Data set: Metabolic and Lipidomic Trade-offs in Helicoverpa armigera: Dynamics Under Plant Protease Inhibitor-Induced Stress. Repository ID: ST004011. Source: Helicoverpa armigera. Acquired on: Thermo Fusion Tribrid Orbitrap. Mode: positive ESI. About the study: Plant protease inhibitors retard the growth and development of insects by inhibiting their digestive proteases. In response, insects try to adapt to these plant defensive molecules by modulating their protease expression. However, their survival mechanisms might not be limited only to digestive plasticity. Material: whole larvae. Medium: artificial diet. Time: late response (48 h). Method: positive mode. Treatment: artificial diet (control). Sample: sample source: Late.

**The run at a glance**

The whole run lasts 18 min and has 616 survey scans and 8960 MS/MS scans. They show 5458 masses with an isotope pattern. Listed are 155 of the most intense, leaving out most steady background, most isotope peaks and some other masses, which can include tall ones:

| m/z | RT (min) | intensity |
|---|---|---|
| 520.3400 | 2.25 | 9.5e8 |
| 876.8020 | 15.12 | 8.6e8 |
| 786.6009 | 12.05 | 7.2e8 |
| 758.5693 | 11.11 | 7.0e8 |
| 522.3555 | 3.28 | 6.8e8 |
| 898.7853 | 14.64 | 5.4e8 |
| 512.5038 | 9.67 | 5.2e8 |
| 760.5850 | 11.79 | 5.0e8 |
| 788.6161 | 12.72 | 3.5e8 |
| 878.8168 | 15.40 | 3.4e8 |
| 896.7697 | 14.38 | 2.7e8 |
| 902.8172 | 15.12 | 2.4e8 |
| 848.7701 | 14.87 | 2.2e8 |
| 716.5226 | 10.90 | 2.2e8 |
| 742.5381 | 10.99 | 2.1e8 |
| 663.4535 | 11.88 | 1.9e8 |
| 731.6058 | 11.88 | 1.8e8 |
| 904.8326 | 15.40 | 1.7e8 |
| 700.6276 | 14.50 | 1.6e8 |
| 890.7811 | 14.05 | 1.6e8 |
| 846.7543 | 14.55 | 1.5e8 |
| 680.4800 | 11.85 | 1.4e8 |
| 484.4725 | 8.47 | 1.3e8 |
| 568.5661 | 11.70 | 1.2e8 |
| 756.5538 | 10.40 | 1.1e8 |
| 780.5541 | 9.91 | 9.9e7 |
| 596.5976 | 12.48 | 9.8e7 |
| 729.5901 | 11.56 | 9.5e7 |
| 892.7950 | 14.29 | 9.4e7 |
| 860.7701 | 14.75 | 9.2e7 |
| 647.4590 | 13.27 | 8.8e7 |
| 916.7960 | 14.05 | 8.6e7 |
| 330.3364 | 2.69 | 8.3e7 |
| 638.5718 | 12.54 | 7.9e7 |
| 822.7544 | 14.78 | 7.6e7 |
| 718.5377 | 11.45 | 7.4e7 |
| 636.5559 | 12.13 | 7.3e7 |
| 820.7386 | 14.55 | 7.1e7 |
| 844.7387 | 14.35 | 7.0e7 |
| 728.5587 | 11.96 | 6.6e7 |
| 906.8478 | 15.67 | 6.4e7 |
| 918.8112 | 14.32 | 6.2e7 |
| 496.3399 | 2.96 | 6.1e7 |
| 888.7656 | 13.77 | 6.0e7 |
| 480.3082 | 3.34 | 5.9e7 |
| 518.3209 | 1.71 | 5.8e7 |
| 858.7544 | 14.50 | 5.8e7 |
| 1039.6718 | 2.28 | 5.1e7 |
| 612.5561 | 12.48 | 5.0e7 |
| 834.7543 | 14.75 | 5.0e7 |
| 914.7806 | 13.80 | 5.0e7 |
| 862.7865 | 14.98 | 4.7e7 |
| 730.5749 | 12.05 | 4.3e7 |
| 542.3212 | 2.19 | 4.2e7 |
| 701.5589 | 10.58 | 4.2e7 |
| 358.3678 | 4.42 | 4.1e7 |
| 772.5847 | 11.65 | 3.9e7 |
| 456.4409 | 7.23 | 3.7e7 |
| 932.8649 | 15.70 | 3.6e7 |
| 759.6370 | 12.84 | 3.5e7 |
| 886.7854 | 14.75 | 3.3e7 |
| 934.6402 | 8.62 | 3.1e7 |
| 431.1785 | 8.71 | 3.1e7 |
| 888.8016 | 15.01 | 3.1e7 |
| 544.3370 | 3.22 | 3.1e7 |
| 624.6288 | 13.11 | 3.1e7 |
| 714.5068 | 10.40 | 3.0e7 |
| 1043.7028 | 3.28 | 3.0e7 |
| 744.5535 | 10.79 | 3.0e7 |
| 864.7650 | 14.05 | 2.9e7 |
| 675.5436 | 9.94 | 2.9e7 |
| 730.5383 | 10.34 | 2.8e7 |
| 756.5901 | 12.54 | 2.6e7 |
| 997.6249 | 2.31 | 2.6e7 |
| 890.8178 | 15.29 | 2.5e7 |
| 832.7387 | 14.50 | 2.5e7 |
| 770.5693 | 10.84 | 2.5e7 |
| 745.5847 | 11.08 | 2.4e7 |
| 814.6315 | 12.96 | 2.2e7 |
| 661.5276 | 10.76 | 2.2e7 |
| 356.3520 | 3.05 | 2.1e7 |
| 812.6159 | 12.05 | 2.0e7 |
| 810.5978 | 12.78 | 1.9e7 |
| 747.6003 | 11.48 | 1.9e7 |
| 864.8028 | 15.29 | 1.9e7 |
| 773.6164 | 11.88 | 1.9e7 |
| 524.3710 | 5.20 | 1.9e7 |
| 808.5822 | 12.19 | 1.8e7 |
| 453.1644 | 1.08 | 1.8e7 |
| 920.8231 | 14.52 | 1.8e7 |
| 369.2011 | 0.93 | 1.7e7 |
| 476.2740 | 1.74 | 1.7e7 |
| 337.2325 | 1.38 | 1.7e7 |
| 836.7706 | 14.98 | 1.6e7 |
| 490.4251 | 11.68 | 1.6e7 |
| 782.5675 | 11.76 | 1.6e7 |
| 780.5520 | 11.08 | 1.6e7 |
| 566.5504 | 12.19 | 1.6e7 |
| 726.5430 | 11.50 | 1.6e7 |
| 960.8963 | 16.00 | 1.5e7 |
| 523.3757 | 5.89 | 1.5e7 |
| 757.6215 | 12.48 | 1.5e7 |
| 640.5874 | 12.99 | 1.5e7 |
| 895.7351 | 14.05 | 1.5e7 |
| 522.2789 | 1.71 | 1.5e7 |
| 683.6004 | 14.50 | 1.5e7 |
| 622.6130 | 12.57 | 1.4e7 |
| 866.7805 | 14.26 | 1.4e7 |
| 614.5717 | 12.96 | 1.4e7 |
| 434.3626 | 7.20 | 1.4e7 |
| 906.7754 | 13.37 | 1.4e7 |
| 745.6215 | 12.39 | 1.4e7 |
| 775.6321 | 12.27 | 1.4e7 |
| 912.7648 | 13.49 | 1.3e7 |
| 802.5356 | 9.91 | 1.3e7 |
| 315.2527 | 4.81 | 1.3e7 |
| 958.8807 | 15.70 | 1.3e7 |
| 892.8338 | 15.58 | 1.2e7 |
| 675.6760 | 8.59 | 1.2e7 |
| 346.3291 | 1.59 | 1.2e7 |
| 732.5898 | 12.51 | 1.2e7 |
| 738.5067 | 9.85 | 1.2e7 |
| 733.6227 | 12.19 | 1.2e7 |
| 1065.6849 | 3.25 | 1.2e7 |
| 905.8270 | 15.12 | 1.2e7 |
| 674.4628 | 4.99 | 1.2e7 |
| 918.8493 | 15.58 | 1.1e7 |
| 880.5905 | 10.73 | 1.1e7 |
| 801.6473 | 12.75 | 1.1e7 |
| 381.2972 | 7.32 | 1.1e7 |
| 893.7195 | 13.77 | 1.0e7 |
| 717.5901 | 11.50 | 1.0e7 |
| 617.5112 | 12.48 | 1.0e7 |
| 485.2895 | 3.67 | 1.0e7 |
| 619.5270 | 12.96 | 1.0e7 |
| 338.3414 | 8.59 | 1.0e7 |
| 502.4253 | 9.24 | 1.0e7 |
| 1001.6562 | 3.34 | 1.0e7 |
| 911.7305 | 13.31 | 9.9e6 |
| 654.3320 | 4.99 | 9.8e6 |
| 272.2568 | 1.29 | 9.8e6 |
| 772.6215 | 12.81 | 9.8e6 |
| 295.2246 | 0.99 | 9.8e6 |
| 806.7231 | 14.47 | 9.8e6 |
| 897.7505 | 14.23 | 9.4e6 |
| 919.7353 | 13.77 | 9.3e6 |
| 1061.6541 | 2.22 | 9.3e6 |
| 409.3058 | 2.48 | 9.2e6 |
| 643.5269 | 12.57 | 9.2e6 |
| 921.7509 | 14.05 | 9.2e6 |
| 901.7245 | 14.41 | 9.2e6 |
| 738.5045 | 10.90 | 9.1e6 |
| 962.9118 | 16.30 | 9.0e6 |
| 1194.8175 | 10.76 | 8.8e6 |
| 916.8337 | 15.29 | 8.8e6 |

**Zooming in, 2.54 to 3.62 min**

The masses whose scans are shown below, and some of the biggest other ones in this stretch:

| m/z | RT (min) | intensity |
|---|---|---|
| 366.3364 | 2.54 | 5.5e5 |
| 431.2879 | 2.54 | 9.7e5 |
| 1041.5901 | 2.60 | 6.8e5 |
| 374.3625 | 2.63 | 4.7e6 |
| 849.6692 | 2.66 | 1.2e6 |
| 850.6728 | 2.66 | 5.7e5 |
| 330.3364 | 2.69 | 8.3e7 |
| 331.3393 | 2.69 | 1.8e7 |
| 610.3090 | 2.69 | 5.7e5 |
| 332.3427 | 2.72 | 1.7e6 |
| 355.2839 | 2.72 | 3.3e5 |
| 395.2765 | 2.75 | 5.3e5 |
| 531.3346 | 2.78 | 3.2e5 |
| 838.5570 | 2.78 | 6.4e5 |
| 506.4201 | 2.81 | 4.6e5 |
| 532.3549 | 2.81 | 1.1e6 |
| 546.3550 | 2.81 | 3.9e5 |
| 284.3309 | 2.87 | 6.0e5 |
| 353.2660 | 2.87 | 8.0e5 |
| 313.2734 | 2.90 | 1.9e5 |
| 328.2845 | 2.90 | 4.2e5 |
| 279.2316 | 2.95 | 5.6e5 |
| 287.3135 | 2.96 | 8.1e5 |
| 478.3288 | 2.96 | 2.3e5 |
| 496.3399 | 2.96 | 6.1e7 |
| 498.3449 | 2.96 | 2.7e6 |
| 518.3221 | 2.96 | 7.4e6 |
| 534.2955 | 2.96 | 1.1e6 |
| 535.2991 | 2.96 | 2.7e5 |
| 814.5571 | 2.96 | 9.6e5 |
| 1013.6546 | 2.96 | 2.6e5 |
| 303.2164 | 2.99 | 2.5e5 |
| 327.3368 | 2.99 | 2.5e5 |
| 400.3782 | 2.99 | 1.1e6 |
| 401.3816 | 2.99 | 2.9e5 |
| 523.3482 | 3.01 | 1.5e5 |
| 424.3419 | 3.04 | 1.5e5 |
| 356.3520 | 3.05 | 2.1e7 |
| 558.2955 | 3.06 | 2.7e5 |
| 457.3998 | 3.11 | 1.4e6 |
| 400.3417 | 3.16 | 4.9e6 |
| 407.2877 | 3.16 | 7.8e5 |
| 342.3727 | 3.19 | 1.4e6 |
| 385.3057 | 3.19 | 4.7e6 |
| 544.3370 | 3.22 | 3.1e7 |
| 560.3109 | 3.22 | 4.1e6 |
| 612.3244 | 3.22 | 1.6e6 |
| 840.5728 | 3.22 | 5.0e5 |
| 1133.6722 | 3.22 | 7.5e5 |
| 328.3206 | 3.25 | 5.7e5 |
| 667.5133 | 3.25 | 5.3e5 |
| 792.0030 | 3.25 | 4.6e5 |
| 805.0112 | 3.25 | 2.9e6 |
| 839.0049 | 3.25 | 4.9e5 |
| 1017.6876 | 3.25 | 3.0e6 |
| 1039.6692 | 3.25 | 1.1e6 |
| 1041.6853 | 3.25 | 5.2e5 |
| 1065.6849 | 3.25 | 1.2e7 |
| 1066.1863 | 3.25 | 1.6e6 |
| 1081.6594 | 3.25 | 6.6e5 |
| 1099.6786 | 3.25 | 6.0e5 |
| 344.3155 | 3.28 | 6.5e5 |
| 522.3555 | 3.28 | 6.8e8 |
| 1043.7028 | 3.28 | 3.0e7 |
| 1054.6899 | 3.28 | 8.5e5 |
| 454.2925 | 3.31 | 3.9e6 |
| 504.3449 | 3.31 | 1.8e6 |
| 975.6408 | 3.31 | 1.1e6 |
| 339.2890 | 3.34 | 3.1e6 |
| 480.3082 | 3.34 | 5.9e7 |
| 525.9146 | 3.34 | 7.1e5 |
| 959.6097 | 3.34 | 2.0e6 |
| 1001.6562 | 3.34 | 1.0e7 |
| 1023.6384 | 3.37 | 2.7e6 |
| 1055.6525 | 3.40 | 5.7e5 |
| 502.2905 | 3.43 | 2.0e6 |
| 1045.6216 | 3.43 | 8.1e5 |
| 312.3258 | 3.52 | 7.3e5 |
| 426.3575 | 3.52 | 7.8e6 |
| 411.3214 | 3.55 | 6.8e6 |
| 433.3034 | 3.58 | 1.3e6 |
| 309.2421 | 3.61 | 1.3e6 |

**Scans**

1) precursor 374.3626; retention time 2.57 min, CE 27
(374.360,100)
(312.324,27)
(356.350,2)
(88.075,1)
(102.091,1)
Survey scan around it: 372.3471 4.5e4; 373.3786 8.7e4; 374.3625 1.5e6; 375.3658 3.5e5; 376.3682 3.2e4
C22H48NO3+; most likely C22H47NO3 as [M+H]+. No structure assigned. (p = 0.96).
Ranked candidates for C22H47NO3 [M+H]+: 2-[hexadecyl-[2-(2-hydroxyethoxy)ethyl]amino]ethanol, CCCCCCCCCCCCCCCCN(CCO)CCOCCO (0.41) | not listed (0.59)
Peak assignments: 374.360: precursor | 356.350: C22H46NO2+ (H2O lost) | 312.324: C20H42NO+ (C2H6O2 lost)

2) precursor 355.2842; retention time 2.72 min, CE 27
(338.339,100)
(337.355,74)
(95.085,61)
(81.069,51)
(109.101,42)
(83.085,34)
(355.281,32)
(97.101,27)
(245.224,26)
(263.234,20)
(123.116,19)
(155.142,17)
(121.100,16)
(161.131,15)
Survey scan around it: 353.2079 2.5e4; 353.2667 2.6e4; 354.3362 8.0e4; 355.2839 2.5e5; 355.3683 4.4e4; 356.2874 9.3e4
The ion is C21H39O4+. (p = 1.00).
Peak assignments: 355.281: precursor | 263.234: C18H31O+ (C3H8O3 lost) | 245.224: C18H29+ | 161.131: C12H17+ | 155.142: C10H19O+ | 123.116: C9H15+ | 121.100: C9H13+ | 109.101: C8H13+ | 97.101: C7H13+ | 95.085: C7H11+ | 83.085: C6H11+ | 81.069: C6H9+

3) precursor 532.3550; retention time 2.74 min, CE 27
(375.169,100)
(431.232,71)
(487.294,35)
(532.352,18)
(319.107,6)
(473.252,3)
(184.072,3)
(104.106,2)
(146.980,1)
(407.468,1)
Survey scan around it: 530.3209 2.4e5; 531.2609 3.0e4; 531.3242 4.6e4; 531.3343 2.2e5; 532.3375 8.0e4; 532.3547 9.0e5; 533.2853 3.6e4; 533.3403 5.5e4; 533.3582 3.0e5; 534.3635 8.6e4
Level 4: C31H50NO4P | [M+H]+.
Peak assignments: 532.352: precursor | 487.294: C29H44O4P+ (C2H7N lost) | 431.232: C25H36O4P+ | 375.169: C21H28O4P+ | 319.107: C17H20O4P+

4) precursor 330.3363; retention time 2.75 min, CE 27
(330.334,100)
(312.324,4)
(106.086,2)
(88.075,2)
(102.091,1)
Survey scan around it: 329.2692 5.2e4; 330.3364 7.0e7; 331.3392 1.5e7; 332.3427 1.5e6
The ion is C20H44NO2+. (p = 1.00).
Peak assignments: 330.334: precursor | 312.324: C20H42NO+ (H2O lost)

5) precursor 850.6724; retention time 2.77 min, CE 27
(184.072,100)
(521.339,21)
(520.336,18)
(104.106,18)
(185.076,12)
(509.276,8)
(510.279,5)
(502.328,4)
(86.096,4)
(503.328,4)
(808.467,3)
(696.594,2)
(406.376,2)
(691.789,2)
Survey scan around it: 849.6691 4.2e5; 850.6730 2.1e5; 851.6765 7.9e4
Level 3: PC O-42:5 | C50H92NO7P | [M+H]+.
Peak assignments: 520.336: C26H51NO7P+ | 502.328: C26H49NO6P+ | 184.072: C5H15NO4P+ | 104.106: C5H14NO+ | 86.096: C5H12N+

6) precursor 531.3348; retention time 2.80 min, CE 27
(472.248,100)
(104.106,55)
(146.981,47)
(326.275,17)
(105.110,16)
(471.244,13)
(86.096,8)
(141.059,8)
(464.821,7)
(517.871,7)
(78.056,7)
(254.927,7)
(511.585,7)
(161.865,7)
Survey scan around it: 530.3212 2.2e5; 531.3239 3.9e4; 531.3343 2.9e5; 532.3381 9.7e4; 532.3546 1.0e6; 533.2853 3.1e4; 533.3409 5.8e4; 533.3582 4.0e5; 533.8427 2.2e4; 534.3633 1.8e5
Small ions: 104.106 C5H14NO+, 86.096 C5H12N+. Possible markers: 104.106 (choline).

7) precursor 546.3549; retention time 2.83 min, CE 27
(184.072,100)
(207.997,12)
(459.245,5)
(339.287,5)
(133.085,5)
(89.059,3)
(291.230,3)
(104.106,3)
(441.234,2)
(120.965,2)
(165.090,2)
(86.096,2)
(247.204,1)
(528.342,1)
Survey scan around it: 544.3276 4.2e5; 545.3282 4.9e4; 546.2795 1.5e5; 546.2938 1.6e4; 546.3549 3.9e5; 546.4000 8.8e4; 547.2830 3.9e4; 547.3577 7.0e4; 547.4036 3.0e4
lysophosphatidylcholine; LPC 20:3; C28H52NO7P; [M+H]+.
Peak assignments: 339.287: C21H39O3+ | 184.072: C5H15NO4P+

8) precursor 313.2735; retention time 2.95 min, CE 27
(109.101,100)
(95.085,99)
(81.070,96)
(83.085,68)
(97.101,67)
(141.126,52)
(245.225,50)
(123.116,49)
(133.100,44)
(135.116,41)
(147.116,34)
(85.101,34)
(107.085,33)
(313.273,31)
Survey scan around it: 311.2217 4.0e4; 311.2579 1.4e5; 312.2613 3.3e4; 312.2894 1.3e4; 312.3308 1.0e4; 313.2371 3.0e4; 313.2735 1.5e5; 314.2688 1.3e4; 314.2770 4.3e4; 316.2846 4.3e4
A weak lead: FA 18:1;O methyl ester, C19H36O3, [M+H]+. (p = 0.58).
Peak assignments: 313.273: precursor | 245.225: C18H29+ | 147.116: C11H15+ | 141.126: C9H17O+ | 135.116: C10H15+ | 133.100: C10H13+ | 123.116: C9H15+ | 109.101: C8H13+ | 107.085: C8H11+ | 97.101: C7H13+ | 95.085: C7H11+ | 85.101: C6H13+ | 83.085: C6H11+ | 81.070: C6H9+

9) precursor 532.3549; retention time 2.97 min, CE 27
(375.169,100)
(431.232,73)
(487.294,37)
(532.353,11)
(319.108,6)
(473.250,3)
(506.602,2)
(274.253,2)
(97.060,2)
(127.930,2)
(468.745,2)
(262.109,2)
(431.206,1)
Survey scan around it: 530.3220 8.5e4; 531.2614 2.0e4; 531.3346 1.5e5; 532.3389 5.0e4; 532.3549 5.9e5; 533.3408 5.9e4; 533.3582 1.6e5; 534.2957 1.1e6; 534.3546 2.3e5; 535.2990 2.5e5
Neutral losses: C2H7N to 487.294. Formula candidates: C32H51ClNO3+ 0.18.

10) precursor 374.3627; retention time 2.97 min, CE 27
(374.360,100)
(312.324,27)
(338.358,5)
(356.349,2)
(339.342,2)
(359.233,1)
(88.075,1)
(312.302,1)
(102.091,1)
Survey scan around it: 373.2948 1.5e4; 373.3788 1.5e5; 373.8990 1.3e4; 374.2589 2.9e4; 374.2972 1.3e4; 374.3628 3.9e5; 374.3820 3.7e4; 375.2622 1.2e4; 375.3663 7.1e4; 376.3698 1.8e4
[M+H]+ of C22H47NO3; a weak lead is 2-[hexadecyl-[2-(2-hydroxyethoxy)ethyl]amino]ethanol, CCCCCCCCCCCCCCCCN(CCO)CCOCCO or something close to it. (p = 0.59).
Peak assignments: 374.360: precursor | 356.349: C22H46NO2+ (H2O lost) | 312.324: C20H42NO+ (C2H6O2 lost)

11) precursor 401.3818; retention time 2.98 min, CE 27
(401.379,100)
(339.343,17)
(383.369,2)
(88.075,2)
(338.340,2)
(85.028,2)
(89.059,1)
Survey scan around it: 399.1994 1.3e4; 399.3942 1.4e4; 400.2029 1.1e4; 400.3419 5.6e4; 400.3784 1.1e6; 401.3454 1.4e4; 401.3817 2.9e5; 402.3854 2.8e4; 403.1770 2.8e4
The ion is C24H50NO3+. The selected precursor is its M+1 isotope peak.

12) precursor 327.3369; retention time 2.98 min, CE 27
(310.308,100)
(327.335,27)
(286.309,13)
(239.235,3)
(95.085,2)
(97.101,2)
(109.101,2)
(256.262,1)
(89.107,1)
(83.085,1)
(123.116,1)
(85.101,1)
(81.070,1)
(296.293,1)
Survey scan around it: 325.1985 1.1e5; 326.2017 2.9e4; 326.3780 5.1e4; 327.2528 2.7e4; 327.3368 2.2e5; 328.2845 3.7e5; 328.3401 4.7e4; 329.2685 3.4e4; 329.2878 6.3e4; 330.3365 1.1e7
C20H43N2O+; most likely C20H42N2O as [M+H]+. No structure assigned. (p = 0.89).
Ranked candidates for C20H42N2O [M+H]+: NCCCCCCCCCCCCCCCCCCCC(N)=O (in silico) (0.15) | N-(2-aminoethyl)octadecanamide, CCCCCCCCCCCCCCCCCC(=O)NCCN (0.06) | not listed (0.79)
Peak assignments: 327.335: precursor | 310.308: C20H40NO+ (NH3 lost) | 286.309: C18H40NO+ (C2H3N lost)

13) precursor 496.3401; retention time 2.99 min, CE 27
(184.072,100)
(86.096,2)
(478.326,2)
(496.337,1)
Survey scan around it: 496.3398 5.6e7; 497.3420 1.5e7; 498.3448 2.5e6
The ion is C24H51NO7P+. (p = 1.00). Likely class: Glycerophospholipids.
Peak assignments: 496.337: precursor | 184.072: C5H15NO4P+

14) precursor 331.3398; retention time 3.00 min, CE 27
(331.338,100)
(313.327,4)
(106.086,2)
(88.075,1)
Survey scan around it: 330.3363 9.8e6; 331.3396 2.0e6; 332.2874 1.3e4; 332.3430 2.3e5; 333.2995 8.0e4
The ion is C20H44NO2+. The selected precursor is its M+1 isotope peak.

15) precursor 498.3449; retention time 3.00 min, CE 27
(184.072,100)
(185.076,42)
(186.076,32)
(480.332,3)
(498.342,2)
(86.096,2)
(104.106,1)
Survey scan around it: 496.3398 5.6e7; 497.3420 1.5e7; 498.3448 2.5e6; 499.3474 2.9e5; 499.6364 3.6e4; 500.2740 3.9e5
Tentative composition C24H51NO7P+. The selected precursor is its M+2 isotope peak. (p = 0.76)

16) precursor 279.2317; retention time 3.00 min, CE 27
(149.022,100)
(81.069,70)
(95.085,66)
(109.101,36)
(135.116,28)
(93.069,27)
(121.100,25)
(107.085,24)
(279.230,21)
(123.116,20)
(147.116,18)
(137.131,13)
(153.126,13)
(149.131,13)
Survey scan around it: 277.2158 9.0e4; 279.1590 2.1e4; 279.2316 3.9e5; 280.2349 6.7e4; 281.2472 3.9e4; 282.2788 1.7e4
The ion is C18H31O2+. (p = 1.00). Likely class: Fatty Acyls. May be an in-source fragment.
Peak assignments: 279.230: precursor | 153.126: C10H17O+ | 149.131: C11H17+ | 147.116: C11H15+ | 137.131: C10H17+ | 135.116: C10H15+ | 123.116: C9H15+ | 121.100: C9H13+ | 109.101: C8H13+ | 107.085: C8H11+ | 95.085: C7H11+ | 93.069: C7H9+ | 81.069: C6H9+

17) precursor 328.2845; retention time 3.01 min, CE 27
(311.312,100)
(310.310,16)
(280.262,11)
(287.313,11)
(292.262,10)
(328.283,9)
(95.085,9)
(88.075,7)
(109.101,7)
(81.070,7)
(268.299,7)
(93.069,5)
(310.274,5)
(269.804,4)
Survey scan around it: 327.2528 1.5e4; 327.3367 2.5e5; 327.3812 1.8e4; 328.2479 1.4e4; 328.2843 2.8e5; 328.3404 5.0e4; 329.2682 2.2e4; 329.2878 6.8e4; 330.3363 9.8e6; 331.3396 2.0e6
The ion is C19H38NO3+. This ion alone may not settle the call. Some main peaks are unassigned, so the spectrum may be mixed.

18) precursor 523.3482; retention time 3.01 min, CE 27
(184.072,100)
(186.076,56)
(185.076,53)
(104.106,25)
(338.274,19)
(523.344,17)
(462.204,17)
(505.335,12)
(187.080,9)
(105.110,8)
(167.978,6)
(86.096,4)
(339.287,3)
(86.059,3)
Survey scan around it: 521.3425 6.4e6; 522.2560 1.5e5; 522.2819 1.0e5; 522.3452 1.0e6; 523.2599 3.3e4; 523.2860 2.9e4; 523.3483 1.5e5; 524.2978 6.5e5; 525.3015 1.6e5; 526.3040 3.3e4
Neutral losses: H2O to 505.335. Small ions: 104.106 C5H14NO+. Possible markers: 104.106 (choline).

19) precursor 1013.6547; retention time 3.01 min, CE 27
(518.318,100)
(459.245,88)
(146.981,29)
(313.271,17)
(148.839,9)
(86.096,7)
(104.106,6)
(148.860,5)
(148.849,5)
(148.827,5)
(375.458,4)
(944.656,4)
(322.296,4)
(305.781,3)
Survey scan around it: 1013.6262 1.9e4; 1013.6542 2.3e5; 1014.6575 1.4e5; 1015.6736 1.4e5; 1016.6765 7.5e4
Appears at about the same time as scan 13, and the two masses fit one molecule, C24H50NO7P, as [M+H]+ there and [2M+Na]+ here. So this ion is probably C48H100N2NaO14P2+.
Peak assignments: 518.318: C24H50NNaO7P+ | 313.271: C19H37O3+ | 146.981: C2H5NaO4P+ | 104.106: C5H14NO+ | 86.096: C5H12N+

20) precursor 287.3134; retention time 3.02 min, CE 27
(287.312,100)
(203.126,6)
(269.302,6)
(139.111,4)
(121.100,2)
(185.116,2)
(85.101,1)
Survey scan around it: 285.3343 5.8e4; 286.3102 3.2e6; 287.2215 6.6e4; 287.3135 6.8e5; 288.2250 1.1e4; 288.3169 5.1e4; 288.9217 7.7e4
The ion is C18H40NO+. The selected precursor is its M+1 isotope peak.

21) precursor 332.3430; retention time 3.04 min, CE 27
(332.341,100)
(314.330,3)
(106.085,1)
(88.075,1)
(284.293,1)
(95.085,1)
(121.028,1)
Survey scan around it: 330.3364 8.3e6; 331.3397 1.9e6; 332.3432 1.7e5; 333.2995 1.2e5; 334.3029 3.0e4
Neutral losses: H2O to 314.330. Small ions: 106.085 C4H12NO2+, 95.085 C7H11+, 88.075 C4H10NO+.

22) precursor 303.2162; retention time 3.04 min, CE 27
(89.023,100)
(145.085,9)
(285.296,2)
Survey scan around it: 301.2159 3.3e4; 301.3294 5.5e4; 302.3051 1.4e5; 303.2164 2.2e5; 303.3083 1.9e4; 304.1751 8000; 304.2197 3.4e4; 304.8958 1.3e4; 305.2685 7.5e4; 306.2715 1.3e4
The ion is C16H31O5+. (p = 0.96).
Peak assignments: 145.085: C7H13O3+ | 89.023: C3H5O3+

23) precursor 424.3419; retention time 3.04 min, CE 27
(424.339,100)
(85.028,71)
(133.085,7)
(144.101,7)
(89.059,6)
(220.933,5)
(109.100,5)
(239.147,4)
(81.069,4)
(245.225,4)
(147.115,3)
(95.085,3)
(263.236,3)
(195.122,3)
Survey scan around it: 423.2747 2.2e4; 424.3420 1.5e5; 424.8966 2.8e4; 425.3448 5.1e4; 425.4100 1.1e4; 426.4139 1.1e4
The ion is C25H46NO4+. (p = 1.00).
Peak assignments: 424.339: precursor | 245.225: C18H29+ | 147.115: C11H15+ | 144.101: C7H14NO2+ | 109.100: C8H13+ | 95.085: C7H11+ | 85.028: C4H5O2+ | 81.069: C6H9+

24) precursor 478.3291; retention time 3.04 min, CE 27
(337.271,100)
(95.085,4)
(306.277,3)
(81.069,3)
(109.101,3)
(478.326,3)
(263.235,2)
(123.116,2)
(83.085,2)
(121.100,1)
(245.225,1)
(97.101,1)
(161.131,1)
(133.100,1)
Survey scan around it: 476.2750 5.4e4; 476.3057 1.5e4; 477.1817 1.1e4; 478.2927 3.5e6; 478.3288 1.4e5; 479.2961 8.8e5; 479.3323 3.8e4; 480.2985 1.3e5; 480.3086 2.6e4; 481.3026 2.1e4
The ion is C26H49KNO4+. This ion alone may not settle the call. (p = 0.96).
Peak assignments: 478.326: precursor | 337.271: C21H37O3+

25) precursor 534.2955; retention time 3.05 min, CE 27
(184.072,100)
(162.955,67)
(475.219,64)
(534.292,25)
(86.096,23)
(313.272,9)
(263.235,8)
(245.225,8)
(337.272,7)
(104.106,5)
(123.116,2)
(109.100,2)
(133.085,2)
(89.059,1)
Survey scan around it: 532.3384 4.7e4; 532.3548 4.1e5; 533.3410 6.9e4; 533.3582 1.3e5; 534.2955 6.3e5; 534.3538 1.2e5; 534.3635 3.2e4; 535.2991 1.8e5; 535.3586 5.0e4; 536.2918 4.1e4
Elutes with scan 13, and together they fit one molecule, C24H50NO7P, as [M+H]+ there and [M+K]+ here. A weak lead: LPC 16:0, C24H50NO7P, [M+K]+. (p = 0.63).
Peak assignments: 534.292: precursor | 475.219: C21H41KO7P+ (C3H9N lost) | 337.272: C21H37O3+ | 313.272: C19H37O3+ | 263.235: C18H31O+ | 245.225: C18H29+ | 162.955: C2H5KO4P+ | 104.106: C5H14NO+ | 86.096: C5H12N+

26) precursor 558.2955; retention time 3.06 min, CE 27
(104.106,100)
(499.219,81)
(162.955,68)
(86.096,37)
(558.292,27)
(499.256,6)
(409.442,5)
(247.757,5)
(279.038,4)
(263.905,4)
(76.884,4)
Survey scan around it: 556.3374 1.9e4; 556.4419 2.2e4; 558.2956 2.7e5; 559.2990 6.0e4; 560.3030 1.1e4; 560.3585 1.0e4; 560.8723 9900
Probably LPC 18:2, C26H50NO7P, as [M+K]+. (p = 0.80).
Peak assignments: 558.292: precursor | 499.256: C24H45KO6P+ (C2H5NO lost) | 499.219: C23H41KO7P+ (C3H9N lost) | 279.038: C8H17KO6P+ | 162.955: C2H5KO4P+ | 104.106: C5H14NO+ | 86.096: C5H12N+

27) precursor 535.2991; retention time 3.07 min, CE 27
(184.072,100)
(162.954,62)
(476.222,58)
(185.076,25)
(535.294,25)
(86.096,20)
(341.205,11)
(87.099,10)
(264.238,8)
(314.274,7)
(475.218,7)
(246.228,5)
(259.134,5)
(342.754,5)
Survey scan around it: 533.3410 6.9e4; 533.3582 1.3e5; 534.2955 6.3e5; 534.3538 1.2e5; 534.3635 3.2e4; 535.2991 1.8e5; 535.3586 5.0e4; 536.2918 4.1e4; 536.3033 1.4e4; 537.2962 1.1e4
A weak lead: LPC 16:0, C24H50NO7P, [M+K]+. The selected precursor is its M+1 isotope peak. (p = 0.59)

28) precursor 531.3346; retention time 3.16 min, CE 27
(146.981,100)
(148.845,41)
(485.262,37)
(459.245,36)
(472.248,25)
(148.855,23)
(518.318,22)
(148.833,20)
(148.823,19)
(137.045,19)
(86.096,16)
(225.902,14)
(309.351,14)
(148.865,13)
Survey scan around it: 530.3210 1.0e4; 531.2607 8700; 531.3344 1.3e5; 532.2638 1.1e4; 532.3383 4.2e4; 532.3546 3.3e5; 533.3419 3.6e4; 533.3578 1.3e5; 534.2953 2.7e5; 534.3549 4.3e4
Small ions: 137.045 C5H5N4O+, 86.096 C5H12N+. Possible markers: 86.096 (leucine or isoleucine immonium).

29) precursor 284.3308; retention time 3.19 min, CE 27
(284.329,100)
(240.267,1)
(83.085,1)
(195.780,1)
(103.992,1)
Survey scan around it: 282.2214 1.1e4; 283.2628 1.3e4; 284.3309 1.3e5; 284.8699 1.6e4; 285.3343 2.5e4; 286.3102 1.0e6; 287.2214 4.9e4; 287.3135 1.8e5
The ion is C19H42N+. (p = 1.00).
Peak assignments: 284.329: precursor | 240.267: C16H34N+ (C3H8 lost) | 83.085: C6H11+

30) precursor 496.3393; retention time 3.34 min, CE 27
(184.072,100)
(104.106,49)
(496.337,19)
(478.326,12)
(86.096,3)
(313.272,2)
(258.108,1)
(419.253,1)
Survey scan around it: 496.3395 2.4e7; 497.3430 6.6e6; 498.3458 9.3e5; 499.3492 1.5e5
This mass peaks at the same time as that of scan 25, and together they fit one molecule, C24H50NO7P, as [M+K]+ there and [M+H]+ here. Fragments are those of a lysophosphatidylcholine. Mass fits LPC 16:0, C24H50NO7P, as [M+H]+.
Peak assignments: 496.337: precursor | 478.326: C24H49NO6P+ (H2O lost) | 184.072: C5H15NO4P+ | 104.106: C5H14NO+

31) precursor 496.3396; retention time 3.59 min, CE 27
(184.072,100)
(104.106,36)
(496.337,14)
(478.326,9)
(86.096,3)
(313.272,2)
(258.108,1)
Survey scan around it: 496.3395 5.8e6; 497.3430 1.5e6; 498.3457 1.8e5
This mass peaks at the same time as that of scan 25, and the two masses fit one molecule, C24H50NO7P, as [M+K]+ there and [M+H]+ here. Lipid: LPC 16:0 (C24H50NO7P, [M+H]+).
Peak assignments: 496.337: precursor | 478.326: C24H49NO6P+ (H2O lost) | 184.072: C5H15NO4P+ | 104.106: C5H14NO+

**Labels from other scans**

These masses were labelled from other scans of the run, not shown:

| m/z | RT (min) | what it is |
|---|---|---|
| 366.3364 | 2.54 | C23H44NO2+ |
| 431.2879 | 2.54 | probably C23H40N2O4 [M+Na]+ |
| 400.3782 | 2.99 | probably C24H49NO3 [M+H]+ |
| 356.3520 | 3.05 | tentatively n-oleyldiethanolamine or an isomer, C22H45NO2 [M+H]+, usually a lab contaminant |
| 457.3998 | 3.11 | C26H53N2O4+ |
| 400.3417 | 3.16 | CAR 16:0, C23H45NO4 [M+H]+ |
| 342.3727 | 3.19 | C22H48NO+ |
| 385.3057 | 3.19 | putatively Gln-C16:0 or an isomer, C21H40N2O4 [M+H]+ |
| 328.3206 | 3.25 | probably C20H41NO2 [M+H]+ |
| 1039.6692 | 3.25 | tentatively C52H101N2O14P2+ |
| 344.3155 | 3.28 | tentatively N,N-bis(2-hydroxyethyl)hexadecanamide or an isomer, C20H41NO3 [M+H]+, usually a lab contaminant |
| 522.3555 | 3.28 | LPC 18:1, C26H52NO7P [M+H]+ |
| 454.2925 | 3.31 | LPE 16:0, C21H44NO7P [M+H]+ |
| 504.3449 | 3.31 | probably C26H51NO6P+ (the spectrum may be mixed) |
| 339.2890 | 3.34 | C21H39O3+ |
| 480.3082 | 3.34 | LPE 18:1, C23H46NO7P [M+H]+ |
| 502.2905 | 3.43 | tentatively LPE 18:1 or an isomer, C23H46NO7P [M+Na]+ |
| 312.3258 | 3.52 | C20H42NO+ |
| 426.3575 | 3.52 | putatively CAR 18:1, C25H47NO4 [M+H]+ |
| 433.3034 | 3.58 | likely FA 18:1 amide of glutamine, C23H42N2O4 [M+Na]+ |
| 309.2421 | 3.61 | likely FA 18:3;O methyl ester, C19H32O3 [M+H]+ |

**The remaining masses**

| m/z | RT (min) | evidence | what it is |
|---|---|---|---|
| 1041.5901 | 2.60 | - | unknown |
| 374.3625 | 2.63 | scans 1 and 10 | tentatively 2-[hexadecyl-[2-(2-hydroxyethoxy)ethyl]amino]ethanol or an isomer, C22H47NO3 [M+H]+, usually a lab contaminant |
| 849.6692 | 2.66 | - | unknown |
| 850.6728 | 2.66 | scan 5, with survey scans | probably an isotope peak of 849.6692, and not the ion that its scan alone suggests |
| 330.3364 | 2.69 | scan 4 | C20H44NO2+ |
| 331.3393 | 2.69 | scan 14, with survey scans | probably an isotope peak of 330.3364 |
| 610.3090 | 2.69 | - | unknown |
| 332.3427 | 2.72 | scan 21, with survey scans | probably an isotope peak of 330.3364 |
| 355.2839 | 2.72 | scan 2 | C21H39O4+ |
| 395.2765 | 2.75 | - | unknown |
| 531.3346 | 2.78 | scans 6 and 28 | unknown |
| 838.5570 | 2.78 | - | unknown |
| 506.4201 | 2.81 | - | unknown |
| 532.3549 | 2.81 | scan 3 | probably C31H50NO4P [M+H]+ |
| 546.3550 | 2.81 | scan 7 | LPC 20:3, C28H52NO7P [M+H]+ |
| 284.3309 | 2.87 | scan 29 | C19H42N+ |
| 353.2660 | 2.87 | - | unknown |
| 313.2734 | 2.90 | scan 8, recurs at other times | tentatively FA 18:1;O methyl ester, C19H36O3 [M+H]+ (perhaps background, or a peak's tail) |
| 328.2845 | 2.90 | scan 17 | probably C19H38NO3+ (the spectrum may be mixed) |
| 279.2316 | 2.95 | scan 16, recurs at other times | C18H31O2+ (perhaps background, or a peak's tail) |
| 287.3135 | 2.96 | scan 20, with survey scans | probably an isotope peak of 286.3102 |
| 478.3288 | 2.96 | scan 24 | probably C26H49KNO4+ |
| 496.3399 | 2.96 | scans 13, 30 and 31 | LPC 16:0, C24H50NO7P [M+H]+ |
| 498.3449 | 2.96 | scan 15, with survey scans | probably an isotope peak of 496.3399 |
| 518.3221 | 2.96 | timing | probably [M+Na]+ of the molecule that gives 496.3399 (LPC 16:0) |
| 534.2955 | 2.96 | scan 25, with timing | probably [M+K]+ of the molecule that gives 496.3399 (LPC 16:0) |
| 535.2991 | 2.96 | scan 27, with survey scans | probably an isotope peak of 534.2955 |
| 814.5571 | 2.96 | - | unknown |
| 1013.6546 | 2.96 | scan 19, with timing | probably [2M+Na]+ of the molecule that gives 496.3399 (LPC 16:0) |
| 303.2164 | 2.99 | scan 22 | C16H31O5+ |
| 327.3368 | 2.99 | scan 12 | probably C20H42N2O [M+H]+ |
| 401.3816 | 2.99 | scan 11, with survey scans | probably an isotope peak of 400.3782 |
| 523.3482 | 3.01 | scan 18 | unknown |
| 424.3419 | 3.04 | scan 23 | C25H46NO4+ |
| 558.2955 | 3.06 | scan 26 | likely LPC 18:2, C26H50NO7P [M+K]+ |
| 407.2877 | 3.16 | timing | probably [M+Na]+ of the molecule that gives 385.3057 (putatively Gln-C16:0 or an isomer) |
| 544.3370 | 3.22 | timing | probably [M+Na]+ of the molecule that gives 522.3555 (LPC 18:1) |
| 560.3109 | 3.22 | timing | probably [M+K]+ of the molecule that gives 522.3555 (LPC 18:1) |
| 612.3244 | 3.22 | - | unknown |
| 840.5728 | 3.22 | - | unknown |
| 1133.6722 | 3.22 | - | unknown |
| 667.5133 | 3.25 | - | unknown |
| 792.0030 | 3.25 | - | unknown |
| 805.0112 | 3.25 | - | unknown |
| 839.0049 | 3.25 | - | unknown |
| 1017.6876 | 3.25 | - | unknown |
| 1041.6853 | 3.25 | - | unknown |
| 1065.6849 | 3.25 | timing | probably [2M+Na]+ of the molecule that gives 522.3555 (LPC 18:1) |
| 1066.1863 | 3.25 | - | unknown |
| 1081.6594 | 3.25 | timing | probably [2M+K]+ of the molecule that gives 522.3555 (LPC 18:1) |
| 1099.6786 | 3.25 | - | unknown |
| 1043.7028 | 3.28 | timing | probably [2M+H]+ of the molecule that gives 522.3555 (LPC 18:1) |
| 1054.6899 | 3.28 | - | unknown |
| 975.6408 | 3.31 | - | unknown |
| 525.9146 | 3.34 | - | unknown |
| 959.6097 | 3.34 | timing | probably [2M+H]+ of the molecule that gives 480.3082 (LPE 18:1) |
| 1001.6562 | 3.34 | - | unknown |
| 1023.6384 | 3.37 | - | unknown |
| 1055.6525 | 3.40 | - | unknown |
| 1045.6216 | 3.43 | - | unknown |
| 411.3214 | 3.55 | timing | probably [M+H]+ of the molecule that gives 433.3034 (likely FA 18:1 amide of glutamine) |

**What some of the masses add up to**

- At 2.96 min, 4 masses probably come from one molecule, LPC 16:0 (C24H50NO7P): 496.3399 [M+H]+, 518.3221 [M+Na]+, 534.2955 [M+K]+ and 1013.6546 [2M+Na]+.
- At 3.19 min, 2 masses probably come from one molecule, putatively Gln-C16:0 or an isomer (C21H40N2O4): 385.3057 [M+H]+ and 407.2877 [M+Na]+.
- At 3.28 min, 6 masses probably come from one molecule, LPC 18:1 (C26H52NO7P): 522.3555 [M+H]+, 544.3370 [M+Na]+, 560.3109 [M+K]+, 1043.7028 [2M+H]+, 1065.6849 [2M+Na]+ and 1081.6594 [2M+K]+.
- At 3.34 min, 2 masses probably come from one molecule, LPE 18:1 (C23H46NO7P): 480.3082 [M+H]+ and 959.6097 [2M+H]+.
- At 3.58 min, 2 masses probably come from one molecule, likely FA 18:1 amide of glutamine (C23H42N2O4): 433.3034 [M+Na]+ and 411.3214 [M+H]+.